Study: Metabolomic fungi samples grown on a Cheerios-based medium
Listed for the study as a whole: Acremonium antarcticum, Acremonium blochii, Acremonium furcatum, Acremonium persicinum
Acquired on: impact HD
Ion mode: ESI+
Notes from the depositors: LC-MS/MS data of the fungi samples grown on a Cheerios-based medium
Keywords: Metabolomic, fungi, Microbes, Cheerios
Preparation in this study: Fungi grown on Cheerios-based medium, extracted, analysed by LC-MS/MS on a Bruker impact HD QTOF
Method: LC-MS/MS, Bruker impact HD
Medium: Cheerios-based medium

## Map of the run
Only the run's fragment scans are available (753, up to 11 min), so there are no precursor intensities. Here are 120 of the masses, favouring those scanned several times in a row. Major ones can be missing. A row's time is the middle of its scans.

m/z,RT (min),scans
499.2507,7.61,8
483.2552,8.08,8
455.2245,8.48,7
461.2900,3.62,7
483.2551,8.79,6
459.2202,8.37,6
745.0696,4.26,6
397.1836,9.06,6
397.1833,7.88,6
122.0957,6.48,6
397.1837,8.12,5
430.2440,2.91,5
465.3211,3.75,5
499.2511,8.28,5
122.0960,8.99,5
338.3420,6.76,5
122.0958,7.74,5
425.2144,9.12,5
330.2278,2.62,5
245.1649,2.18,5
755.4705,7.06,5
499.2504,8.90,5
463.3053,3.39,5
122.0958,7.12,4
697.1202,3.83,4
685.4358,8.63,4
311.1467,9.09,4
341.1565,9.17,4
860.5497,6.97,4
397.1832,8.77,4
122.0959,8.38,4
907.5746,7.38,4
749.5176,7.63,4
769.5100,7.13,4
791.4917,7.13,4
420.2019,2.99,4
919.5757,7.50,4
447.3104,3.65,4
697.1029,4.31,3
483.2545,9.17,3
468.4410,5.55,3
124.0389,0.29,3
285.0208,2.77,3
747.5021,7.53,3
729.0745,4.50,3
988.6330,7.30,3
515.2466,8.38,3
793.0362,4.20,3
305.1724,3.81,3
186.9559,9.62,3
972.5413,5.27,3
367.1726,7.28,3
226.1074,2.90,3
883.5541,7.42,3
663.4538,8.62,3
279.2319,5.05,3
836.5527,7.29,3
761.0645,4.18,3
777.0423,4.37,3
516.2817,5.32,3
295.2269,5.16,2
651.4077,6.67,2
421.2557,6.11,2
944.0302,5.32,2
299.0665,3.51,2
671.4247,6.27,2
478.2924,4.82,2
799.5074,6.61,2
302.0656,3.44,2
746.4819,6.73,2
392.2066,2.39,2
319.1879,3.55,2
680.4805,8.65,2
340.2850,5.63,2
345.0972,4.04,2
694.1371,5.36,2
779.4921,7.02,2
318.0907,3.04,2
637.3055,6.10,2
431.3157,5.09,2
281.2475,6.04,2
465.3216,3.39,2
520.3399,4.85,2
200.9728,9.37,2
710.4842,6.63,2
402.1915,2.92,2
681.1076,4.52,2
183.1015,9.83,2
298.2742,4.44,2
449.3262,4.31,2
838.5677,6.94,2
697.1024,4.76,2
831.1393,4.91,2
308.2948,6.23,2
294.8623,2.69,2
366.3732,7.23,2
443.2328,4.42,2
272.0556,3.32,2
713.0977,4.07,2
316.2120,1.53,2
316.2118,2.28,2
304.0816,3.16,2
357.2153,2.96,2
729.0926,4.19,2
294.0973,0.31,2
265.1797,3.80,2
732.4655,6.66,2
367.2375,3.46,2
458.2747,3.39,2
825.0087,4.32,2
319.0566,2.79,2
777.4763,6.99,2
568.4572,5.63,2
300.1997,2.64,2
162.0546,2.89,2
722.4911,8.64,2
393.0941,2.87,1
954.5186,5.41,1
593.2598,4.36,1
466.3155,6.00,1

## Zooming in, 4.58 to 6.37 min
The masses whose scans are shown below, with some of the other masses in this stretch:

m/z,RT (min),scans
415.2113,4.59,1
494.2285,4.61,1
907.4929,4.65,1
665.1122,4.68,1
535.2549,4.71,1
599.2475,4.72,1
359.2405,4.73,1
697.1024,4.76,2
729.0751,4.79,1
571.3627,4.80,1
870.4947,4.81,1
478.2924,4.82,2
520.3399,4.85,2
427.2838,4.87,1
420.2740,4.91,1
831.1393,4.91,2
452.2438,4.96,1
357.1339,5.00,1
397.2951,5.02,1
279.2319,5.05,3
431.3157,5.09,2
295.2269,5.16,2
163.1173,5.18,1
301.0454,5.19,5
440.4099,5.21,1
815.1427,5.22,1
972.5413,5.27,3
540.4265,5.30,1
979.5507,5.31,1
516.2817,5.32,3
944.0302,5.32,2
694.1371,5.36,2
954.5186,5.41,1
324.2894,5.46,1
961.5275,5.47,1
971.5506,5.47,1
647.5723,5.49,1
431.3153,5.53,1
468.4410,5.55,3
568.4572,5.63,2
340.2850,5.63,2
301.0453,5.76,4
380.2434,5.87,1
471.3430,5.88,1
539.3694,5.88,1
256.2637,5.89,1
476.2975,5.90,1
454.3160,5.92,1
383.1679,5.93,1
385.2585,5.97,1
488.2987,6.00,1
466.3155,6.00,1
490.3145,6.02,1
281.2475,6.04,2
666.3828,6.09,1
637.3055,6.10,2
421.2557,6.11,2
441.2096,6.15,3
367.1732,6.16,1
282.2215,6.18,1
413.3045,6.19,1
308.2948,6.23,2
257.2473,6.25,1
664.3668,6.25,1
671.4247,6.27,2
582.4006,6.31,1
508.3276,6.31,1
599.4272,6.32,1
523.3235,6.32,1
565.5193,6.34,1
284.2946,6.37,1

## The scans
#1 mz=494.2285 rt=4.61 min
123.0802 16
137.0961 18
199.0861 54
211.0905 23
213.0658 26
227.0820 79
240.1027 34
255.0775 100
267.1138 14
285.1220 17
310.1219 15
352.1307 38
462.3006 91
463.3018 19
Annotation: Low-mass fragments fit 137.0961 C9H13O+.

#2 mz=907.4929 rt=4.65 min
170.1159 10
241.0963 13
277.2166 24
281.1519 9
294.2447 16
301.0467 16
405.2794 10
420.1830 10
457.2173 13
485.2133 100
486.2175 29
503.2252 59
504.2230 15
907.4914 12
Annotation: Likely formula C46H66N8O11 ([M+H]+, ion C46H67N8O11+). Confidence 0.93.
Ranked candidates for C46H66N8O11 [M+H]+: Aselacin C, CCCCCC=CC=CC(=O)CCCCCCCC(=O)NC(CCC(N)=O)C(=O)NC1C(=O)NCCC(=O)NC(Cc2c[nH]c3ccccc23)C(=O)NC(CO)C(=O)NCC(=O)OC1C, p=62%; none of these, p=38%
Fragment ions: m/z 241.0963 C14H13N2O2+; m/z 277.2166 C18H29O2+; m/z 420.1830 C14H26N7O8+; m/z 907.4914 precursor

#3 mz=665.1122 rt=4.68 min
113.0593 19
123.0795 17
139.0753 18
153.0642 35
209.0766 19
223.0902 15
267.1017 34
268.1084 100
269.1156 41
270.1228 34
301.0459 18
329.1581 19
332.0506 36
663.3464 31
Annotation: Low-mass fragments fit 139.0753 C8H11O2+, 113.0593 C6H9O2+.

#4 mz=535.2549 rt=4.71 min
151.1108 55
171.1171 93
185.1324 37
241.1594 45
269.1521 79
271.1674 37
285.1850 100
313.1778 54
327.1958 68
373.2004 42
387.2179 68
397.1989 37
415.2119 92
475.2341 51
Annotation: Mass differences fit C6H10O5 to 373.2004.

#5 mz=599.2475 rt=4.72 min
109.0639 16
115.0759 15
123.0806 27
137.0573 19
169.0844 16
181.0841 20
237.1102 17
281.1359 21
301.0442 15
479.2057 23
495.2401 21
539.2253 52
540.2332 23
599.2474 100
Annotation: Mass differences fit C2H4O2 to 539.2253.

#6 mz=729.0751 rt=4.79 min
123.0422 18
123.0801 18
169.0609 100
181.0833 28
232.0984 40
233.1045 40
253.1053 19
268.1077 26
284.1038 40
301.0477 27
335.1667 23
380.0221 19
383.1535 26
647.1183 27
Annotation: Low-mass fragments fit 169.0609 C7H9N2O3+.

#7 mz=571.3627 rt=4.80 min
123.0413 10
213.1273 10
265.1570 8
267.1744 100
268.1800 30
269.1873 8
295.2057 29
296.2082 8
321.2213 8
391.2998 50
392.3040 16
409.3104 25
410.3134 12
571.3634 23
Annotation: Composition C34H51O7+; not identified further. Confidence 0.92. Class: Steroids and steroid derivatives.
Fragment ions: m/z 213.1273 C15H17O+; m/z 267.1744 C19H23O+; m/z 295.2057 C21H27O+; m/z 321.2213 C23H29O+; m/z 391.2998 C28H39O+; m/z 409.3104 C28H41O2+; m/z 571.3634 precursor

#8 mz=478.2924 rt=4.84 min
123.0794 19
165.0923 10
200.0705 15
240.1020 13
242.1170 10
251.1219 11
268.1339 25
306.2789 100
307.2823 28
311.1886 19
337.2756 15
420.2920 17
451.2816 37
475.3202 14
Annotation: Likely formula C23H44NO7P ([M+H]+, ion C23H45NO7P+). Confidence 0.78.
Ranked candidates for C23H44NO7P [M+H]+: GP-NAE 18:2, CCCCCC=CCC=CCCCCCCCC(=O)NCCOP(=O)(O)OCC(O)CO, p=39%; CCCCCC=CCC=CCCCCCCCC(=O)C(CN)OP(=O)(O)OCC(O)CO, p=6%; none of these, p=55%
Fragment ions: m/z 200.0705 C12H10NO2+; m/z 240.1020 C15H14NO2+; m/z 242.1170 C15H16NO2+; m/z 306.2789 C20H36NO+; m/z 451.2816 C22H44O7P+ (HCN lost)

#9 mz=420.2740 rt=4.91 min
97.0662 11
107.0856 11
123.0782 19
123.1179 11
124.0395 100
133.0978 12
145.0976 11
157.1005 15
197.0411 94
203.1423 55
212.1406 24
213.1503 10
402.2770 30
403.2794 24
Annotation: Ion formula probably C24H38NO5+.

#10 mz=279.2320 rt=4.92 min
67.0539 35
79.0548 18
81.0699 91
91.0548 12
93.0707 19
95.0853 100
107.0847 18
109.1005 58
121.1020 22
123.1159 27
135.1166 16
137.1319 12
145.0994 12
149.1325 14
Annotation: Likely the lipid FA 18:3 (C18H30O2, [M+H]+). Confidence 0.81.
Fragment ions: m/z 67.0539 C5H7+; m/z 79.0548 C6H7+; m/z 81.0699 C6H9+; m/z 91.0548 C7H7+; m/z 93.0707 C7H9+; m/z 95.0853 C7H11+; m/z 107.0847 C8H11+; m/z 109.1005 C8H13+; m/z 123.1159 C9H15+; m/z 135.1166 C10H15+; m/z 137.1319 C10H17+; m/z 149.1325 C11H17+

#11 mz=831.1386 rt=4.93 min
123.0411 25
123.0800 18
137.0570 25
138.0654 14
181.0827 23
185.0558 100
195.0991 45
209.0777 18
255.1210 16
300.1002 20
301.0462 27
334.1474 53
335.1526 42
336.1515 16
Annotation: Low-mass fragments fit 138.0654 C6H8N3O+.

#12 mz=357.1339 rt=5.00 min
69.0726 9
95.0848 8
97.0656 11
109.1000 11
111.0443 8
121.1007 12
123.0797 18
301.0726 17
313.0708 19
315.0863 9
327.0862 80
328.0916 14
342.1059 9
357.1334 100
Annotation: Likely formula C20H20O6 ([M+H]+, ion C20H21O6+). Confidence 0.79.
Fragment ions: m/z 95.0848 C7H11+; m/z 109.1000 C8H13+; m/z 111.0443 C6H7O2+; m/z 121.1007 C9H13+; m/z 313.0708 C17H13O6+ (C3H8 lost); m/z 315.0863 C17H15O6+ (C3H6 lost); m/z 327.0862 C18H15O6+ (C2H6 lost); m/z 357.1334 precursor

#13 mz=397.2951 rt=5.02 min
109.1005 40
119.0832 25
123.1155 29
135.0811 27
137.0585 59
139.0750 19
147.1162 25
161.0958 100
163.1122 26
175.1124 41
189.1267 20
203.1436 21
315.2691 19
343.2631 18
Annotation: Tentatively Radiclonic acid, CCC(C)CC(C)CC(CO)CC(C)C=C(C)C=C(CC(C)C(=O)O)C(=O)O or a related isomer (C23H40O5, [M+H]+). Confidence 0.51. Class: Prenol lipids.
Ranked candidates for C23H40O5 [M+H]+: Radiclonic acid, CCC(C)CC(C)CC(CO)CC(C)C=C(C)C=C(CC(C)C(=O)O)C(=O)O, p=40%; none of these, p=60%
Fragment ions: m/z 109.1005 C8H13+; m/z 135.0811 C9H11O+; m/z 137.0585 C8H9O2+; m/z 139.0750 C8H11O2+; m/z 147.1162 C11H15+; m/z 161.0958 C11H13O+; m/z 163.1122 C11H15O+; m/z 189.1267 C13H17O+; m/z 343.2631 C23H35O2+ (3 H2O lost)

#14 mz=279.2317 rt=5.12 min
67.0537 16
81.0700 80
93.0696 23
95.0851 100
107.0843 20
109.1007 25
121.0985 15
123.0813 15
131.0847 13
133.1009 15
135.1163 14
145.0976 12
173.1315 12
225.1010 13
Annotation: Likely the lipid FA 18:3 (C18H30O2, [M+H]+). Confidence 0.78.
Fragment ions: m/z 67.0537 C5H7+; m/z 81.0700 C6H9+; m/z 93.0696 C7H9+; m/z 95.0851 C7H11+; m/z 107.0843 C8H11+; m/z 109.1007 C8H13+; m/z 131.0847 C10H11+; m/z 133.1009 C10H13+; m/z 135.1163 C10H15+

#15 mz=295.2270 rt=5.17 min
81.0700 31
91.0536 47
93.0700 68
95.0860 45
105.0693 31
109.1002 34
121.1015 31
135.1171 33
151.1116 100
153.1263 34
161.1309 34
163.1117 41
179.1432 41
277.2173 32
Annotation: Likely formula C18H30O3 ([M+H]+, ion C18H31O3+). Confidence 0.81.
Fragment ions: m/z 81.0700 C6H9+; m/z 91.0536 C7H7+; m/z 93.0700 C7H9+; m/z 95.0860 C7H11+; m/z 105.0693 C8H9+; m/z 109.1002 C8H13+; m/z 121.1015 C9H13+; m/z 135.1171 C10H15+; m/z 151.1116 C10H15O+; m/z 153.1263 C10H17O+; m/z 163.1117 C11H15O+; m/z 179.1432 C12H19O+

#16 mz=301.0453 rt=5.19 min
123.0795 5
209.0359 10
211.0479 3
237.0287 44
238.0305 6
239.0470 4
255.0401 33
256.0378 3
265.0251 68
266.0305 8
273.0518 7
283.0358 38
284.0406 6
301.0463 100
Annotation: Likely formula C14H8N2O6 ([M+H]+, ion C14H9N2O6+).

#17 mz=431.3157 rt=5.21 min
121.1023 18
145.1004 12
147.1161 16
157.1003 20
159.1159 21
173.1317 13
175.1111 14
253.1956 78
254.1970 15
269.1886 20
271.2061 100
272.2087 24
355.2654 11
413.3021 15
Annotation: Likely formula C27H42O4 ([M+H]+, ion C27H43O4+).

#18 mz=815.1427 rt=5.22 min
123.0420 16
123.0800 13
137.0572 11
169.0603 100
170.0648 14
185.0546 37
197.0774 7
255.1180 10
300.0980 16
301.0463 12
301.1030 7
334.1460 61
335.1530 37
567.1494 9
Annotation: Low-mass fragments fit 169.0603 C7H9N2O3+.

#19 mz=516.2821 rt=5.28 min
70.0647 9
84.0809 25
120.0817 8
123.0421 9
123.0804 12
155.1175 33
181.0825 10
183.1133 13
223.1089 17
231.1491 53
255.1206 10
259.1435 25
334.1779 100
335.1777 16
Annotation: Likely formula C26H37N5O6 ([M+H]+, ion C26H38N5O6+). Confidence 0.87.
Fragment ions: m/z 70.0647 C4H8N+; m/z 84.0809 C5H10N+; m/z 155.1175 C8H15N2O+; m/z 183.1133 C9H15N2O2+; m/z 231.1491 C14H19N2O+; m/z 259.1435 C15H19N2O2+

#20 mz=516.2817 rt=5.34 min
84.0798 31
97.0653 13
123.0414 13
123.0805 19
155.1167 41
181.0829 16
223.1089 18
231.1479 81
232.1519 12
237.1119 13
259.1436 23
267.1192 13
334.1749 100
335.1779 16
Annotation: Likely formula C26H37N5O6 ([M+H]+, ion C26H38N5O6+). Confidence 0.84.
Fragment ions: m/z 84.0798 C5H10N+; m/z 97.0653 C6H9O+; m/z 155.1167 C8H15N2O+; m/z 231.1479 C14H19N2O+; m/z 237.1119 C13H17O4+; m/z 259.1436 C15H19N2O2+; m/z 334.1749 C17H24N3O4+

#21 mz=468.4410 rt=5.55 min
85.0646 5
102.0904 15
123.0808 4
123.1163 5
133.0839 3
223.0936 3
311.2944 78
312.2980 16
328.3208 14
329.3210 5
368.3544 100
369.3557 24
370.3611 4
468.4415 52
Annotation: Ion formula probably C29H58NO3+. A better scan would help confirm this.

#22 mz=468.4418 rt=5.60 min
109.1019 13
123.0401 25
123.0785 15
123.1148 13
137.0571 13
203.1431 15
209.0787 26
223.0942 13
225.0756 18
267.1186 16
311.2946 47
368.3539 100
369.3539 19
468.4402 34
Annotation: Composition C29H58NO3+; not identified further. A better scan would help confirm this.

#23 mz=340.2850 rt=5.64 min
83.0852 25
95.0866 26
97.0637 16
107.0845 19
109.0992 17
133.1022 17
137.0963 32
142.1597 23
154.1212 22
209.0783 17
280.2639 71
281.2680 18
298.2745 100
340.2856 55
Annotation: Composition C20H38NO3+; not identified further.

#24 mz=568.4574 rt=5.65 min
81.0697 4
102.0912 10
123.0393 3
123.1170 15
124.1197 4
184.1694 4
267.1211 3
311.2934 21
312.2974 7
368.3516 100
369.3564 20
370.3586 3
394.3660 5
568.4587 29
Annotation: Likely formula C33H61NO6 ([M+H]+, ion C33H62NO6+). Confidence 0.82.
Ranked candidates for C33H61NO6 [M+H]+: CCCCCCCCCCCCCCCCCC(=O)OCCN1C(C)(C)CC(OC(=O)CCC(=O)O)CC1(C)C (in silico), p=21%; none of these, p=79%
Fragment ions: m/z 102.0912 C5H12NO+; m/z 123.1170 C9H15+; m/z 184.1694 C11H22NO+; m/z 311.2934 C20H39O2+; m/z 368.3516 C23H46NO2+; m/z 394.3660 C25H48NO2+; m/z 568.4587 precursor

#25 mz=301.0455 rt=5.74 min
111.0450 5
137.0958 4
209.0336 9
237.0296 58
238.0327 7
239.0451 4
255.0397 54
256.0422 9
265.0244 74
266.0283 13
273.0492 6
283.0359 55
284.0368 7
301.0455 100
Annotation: Mass differences fit 2 H2O to 265.0244, CH2O2 to 255.0397, CH2O2 + H2O to 237.0296. Low-mass fragments fit 137.0958 C9H13O+.

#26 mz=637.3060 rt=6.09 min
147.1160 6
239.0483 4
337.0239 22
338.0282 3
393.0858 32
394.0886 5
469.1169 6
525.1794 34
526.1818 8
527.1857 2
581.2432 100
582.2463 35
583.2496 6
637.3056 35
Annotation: Ion formula probably C33H51O8P2+. Confidence 0.58.
Ranked candidates for C33H50O8P2 [M+H]+: CC(C)(C)c1ccc(OP2(=O)OCC3(CO2)COP(=O)(Oc2ccc(C(C)(C)C)cc2C(C)(C)C)OC3)c(C(C)(C)C)c1, p=47%; none of these, p=53%
Fragment ions: m/z 147.1160 C11H15+; m/z 337.0239 C11H15O8P2+; m/z 393.0858 C15H23O8P2+; m/z 469.1169 C21H27O8P2+; m/z 525.1794 C25H35O8P2+; m/z 581.2432 C29H43O8P2+ (C4H8 lost); m/z 637.3056 precursor

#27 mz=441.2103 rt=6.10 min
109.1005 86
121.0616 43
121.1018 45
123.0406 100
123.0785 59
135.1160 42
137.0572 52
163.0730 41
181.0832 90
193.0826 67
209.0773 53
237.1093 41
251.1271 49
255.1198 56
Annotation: Likely formula C20H34O9 ([M+Na]+, ion C20H34NaO9+). A better scan would help confirm this. Confidence 0.79.
Fragment ions: m/z 109.1005 C8H13+; m/z 121.0616 C6H10NaO+; m/z 121.1018 C9H13+; m/z 135.1160 C10H15+; m/z 137.0572 C6H10NaO2+; m/z 163.0730 C8H12NaO2+; m/z 181.0832 C8H14NaO3+; m/z 193.0826 C9H14NaO3+; m/z 209.0773 C9H14NaO4+; m/z 237.1093 C11H18NaO4+; m/z 251.1271 C14H19O4+; m/z 255.1198 C11H20NaO5+

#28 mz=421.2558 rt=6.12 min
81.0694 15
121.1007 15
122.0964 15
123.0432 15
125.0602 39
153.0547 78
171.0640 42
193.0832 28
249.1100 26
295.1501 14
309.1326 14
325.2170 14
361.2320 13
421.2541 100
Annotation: Likely formula C22H38O6 ([M+Na]+, ion C22H38NaO6+). A better scan would help confirm this. Confidence 0.72.
Fragment ions: m/z 81.0694 C6H9+; m/z 121.1007 C9H13+; m/z 125.0602 C7H9O2+; m/z 153.0547 C8H9O3+; m/z 171.0640 C8H11O4+; m/z 193.0832 C9H14NaO3+; m/z 249.1100 C12H18NaO4+; m/z 295.1501 C14H24NaO5+; m/z 421.2541 precursor

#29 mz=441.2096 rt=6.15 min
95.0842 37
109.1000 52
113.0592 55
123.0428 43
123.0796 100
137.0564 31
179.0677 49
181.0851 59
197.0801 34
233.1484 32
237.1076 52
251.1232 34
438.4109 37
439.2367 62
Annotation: Likely formula C20H34O9 ([M+Na]+, ion C20H34NaO9+). A better scan would help confirm this. Confidence 0.81.
Fragment ions: m/z 109.1000 C8H13+; m/z 113.0592 C6H9O2+; m/z 137.0564 C6H10NaO2+; m/z 179.0677 C8H12NaO3+; m/z 181.0851 C10H13O3+; m/z 197.0801 C10H13O4+

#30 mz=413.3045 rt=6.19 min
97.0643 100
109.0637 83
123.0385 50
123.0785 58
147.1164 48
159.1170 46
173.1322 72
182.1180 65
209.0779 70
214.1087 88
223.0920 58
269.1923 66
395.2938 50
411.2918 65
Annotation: Mass differences fit H2O to 395.2938. Low-mass fragments fit 173.1322 C13H17+, 159.1170 C12H15+, 147.1164 C11H15+, 97.0643 C6H9O+.

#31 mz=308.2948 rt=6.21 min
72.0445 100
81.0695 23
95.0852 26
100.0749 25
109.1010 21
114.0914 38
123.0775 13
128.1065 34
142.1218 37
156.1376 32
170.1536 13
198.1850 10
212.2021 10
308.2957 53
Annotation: Tentatively the lipid FA 18:2 amide of dimethylamine (C20H37NO, [M+H]+). Confidence 0.59.
Fragment ions: m/z 72.0445 C3H6NO+; m/z 81.0695 C6H9+; m/z 95.0852 C7H11+; m/z 100.0749 C5H10NO+; m/z 109.1010 C8H13+; m/z 114.0914 C6H12NO+; m/z 128.1065 C7H14NO+; m/z 142.1218 C8H16NO+; m/z 156.1376 C9H18NO+; m/z 170.1536 C10H20NO+; m/z 198.1850 C12H24NO+; m/z 308.2957 precursor

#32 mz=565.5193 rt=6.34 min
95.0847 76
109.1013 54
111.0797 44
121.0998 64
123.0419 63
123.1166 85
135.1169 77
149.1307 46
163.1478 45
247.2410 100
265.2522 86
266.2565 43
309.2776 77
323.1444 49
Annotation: Composition C36H69O4+; not identified further. Confidence 0.93.
Fragment ions: m/z 95.0847 C7H11+; m/z 109.1013 C8H13+; m/z 111.0797 C7H11O+; m/z 123.1166 C9H15+; m/z 135.1169 C10H15+; m/z 163.1478 C12H19+; m/z 247.2410 C18H31+; m/z 265.2522 C18H33O+; m/z 309.2776 C20H37O2+

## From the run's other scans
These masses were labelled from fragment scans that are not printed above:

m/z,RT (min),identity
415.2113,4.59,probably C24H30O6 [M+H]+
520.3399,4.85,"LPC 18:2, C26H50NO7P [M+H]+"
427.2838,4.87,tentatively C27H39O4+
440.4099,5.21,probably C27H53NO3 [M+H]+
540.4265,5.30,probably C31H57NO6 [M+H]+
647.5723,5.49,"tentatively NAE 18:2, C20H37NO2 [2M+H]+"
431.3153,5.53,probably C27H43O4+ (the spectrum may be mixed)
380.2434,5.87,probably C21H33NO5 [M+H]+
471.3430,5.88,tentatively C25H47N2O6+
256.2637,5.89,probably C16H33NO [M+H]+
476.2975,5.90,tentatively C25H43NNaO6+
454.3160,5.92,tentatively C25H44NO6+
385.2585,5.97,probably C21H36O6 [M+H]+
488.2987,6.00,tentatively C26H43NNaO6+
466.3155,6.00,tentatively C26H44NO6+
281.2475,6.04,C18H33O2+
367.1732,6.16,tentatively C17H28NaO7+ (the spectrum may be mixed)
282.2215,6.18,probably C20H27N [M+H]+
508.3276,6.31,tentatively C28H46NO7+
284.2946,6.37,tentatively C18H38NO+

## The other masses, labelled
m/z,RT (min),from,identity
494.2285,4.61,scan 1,unknown
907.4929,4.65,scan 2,probably C46H66N8O11 [M+H]+
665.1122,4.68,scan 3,unknown
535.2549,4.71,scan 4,unknown
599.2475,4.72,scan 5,unknown
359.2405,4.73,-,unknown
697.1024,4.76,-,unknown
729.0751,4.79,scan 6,unknown
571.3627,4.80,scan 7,C34H51O7+
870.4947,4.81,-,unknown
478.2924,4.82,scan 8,probably C23H44NO7P [M+H]+
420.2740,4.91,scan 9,tentatively C24H38NO5+
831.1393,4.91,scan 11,unknown
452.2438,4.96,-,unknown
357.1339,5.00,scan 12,probably C20H20O6 [M+H]+
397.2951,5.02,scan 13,"tentatively Radiclonic acid or an isomer, C23H40O5 [M+H]+"
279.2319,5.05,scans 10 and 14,"likely FA 18:3, C18H30O2 [M+H]+"
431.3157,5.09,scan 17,probably C27H42O4 [M+H]+
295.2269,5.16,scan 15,probably C18H30O3 [M+H]+
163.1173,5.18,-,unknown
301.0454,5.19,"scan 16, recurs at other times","probably C14H8N2O6 [M+H]+ (perhaps background, or a peak's tail)"
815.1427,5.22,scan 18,unknown
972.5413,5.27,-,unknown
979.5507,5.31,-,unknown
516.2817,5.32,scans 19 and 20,probably C26H37N5O6 [M+H]+
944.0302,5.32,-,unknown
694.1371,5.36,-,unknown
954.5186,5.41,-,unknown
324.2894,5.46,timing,probably [M+H]+ of the molecule that gives 647.5723 (tentatively NAE 18:2)
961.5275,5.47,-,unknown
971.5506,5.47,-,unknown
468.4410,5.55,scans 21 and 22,tentatively C29H58NO3+
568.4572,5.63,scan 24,probably C33H61NO6 [M+H]+
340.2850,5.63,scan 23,probably C20H38NO3+
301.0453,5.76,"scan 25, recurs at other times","unknown (perhaps background, or a peak's tail)"
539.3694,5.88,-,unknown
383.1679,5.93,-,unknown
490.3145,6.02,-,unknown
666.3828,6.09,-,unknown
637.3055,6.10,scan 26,tentatively C33H51O8P2+
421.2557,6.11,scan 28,probably C22H38O6 [M+Na]+
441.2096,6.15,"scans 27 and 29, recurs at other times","probably C20H34O9 [M+Na]+ (perhaps background, or a peak's tail)"
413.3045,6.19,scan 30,unknown
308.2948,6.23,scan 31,"tentatively FA 18:2 amide of dimethylamine, C20H37NO [M+H]+"
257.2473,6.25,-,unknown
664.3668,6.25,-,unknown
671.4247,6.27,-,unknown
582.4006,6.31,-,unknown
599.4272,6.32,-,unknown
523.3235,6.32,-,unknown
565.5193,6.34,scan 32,C36H69O4+

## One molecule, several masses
- At 5.49 min, 2 masses probably come from one molecule, tentatively NAE 18:2 (C20H37NO2): 647.5723 [2M+H]+ and 324.2894 [M+H]+.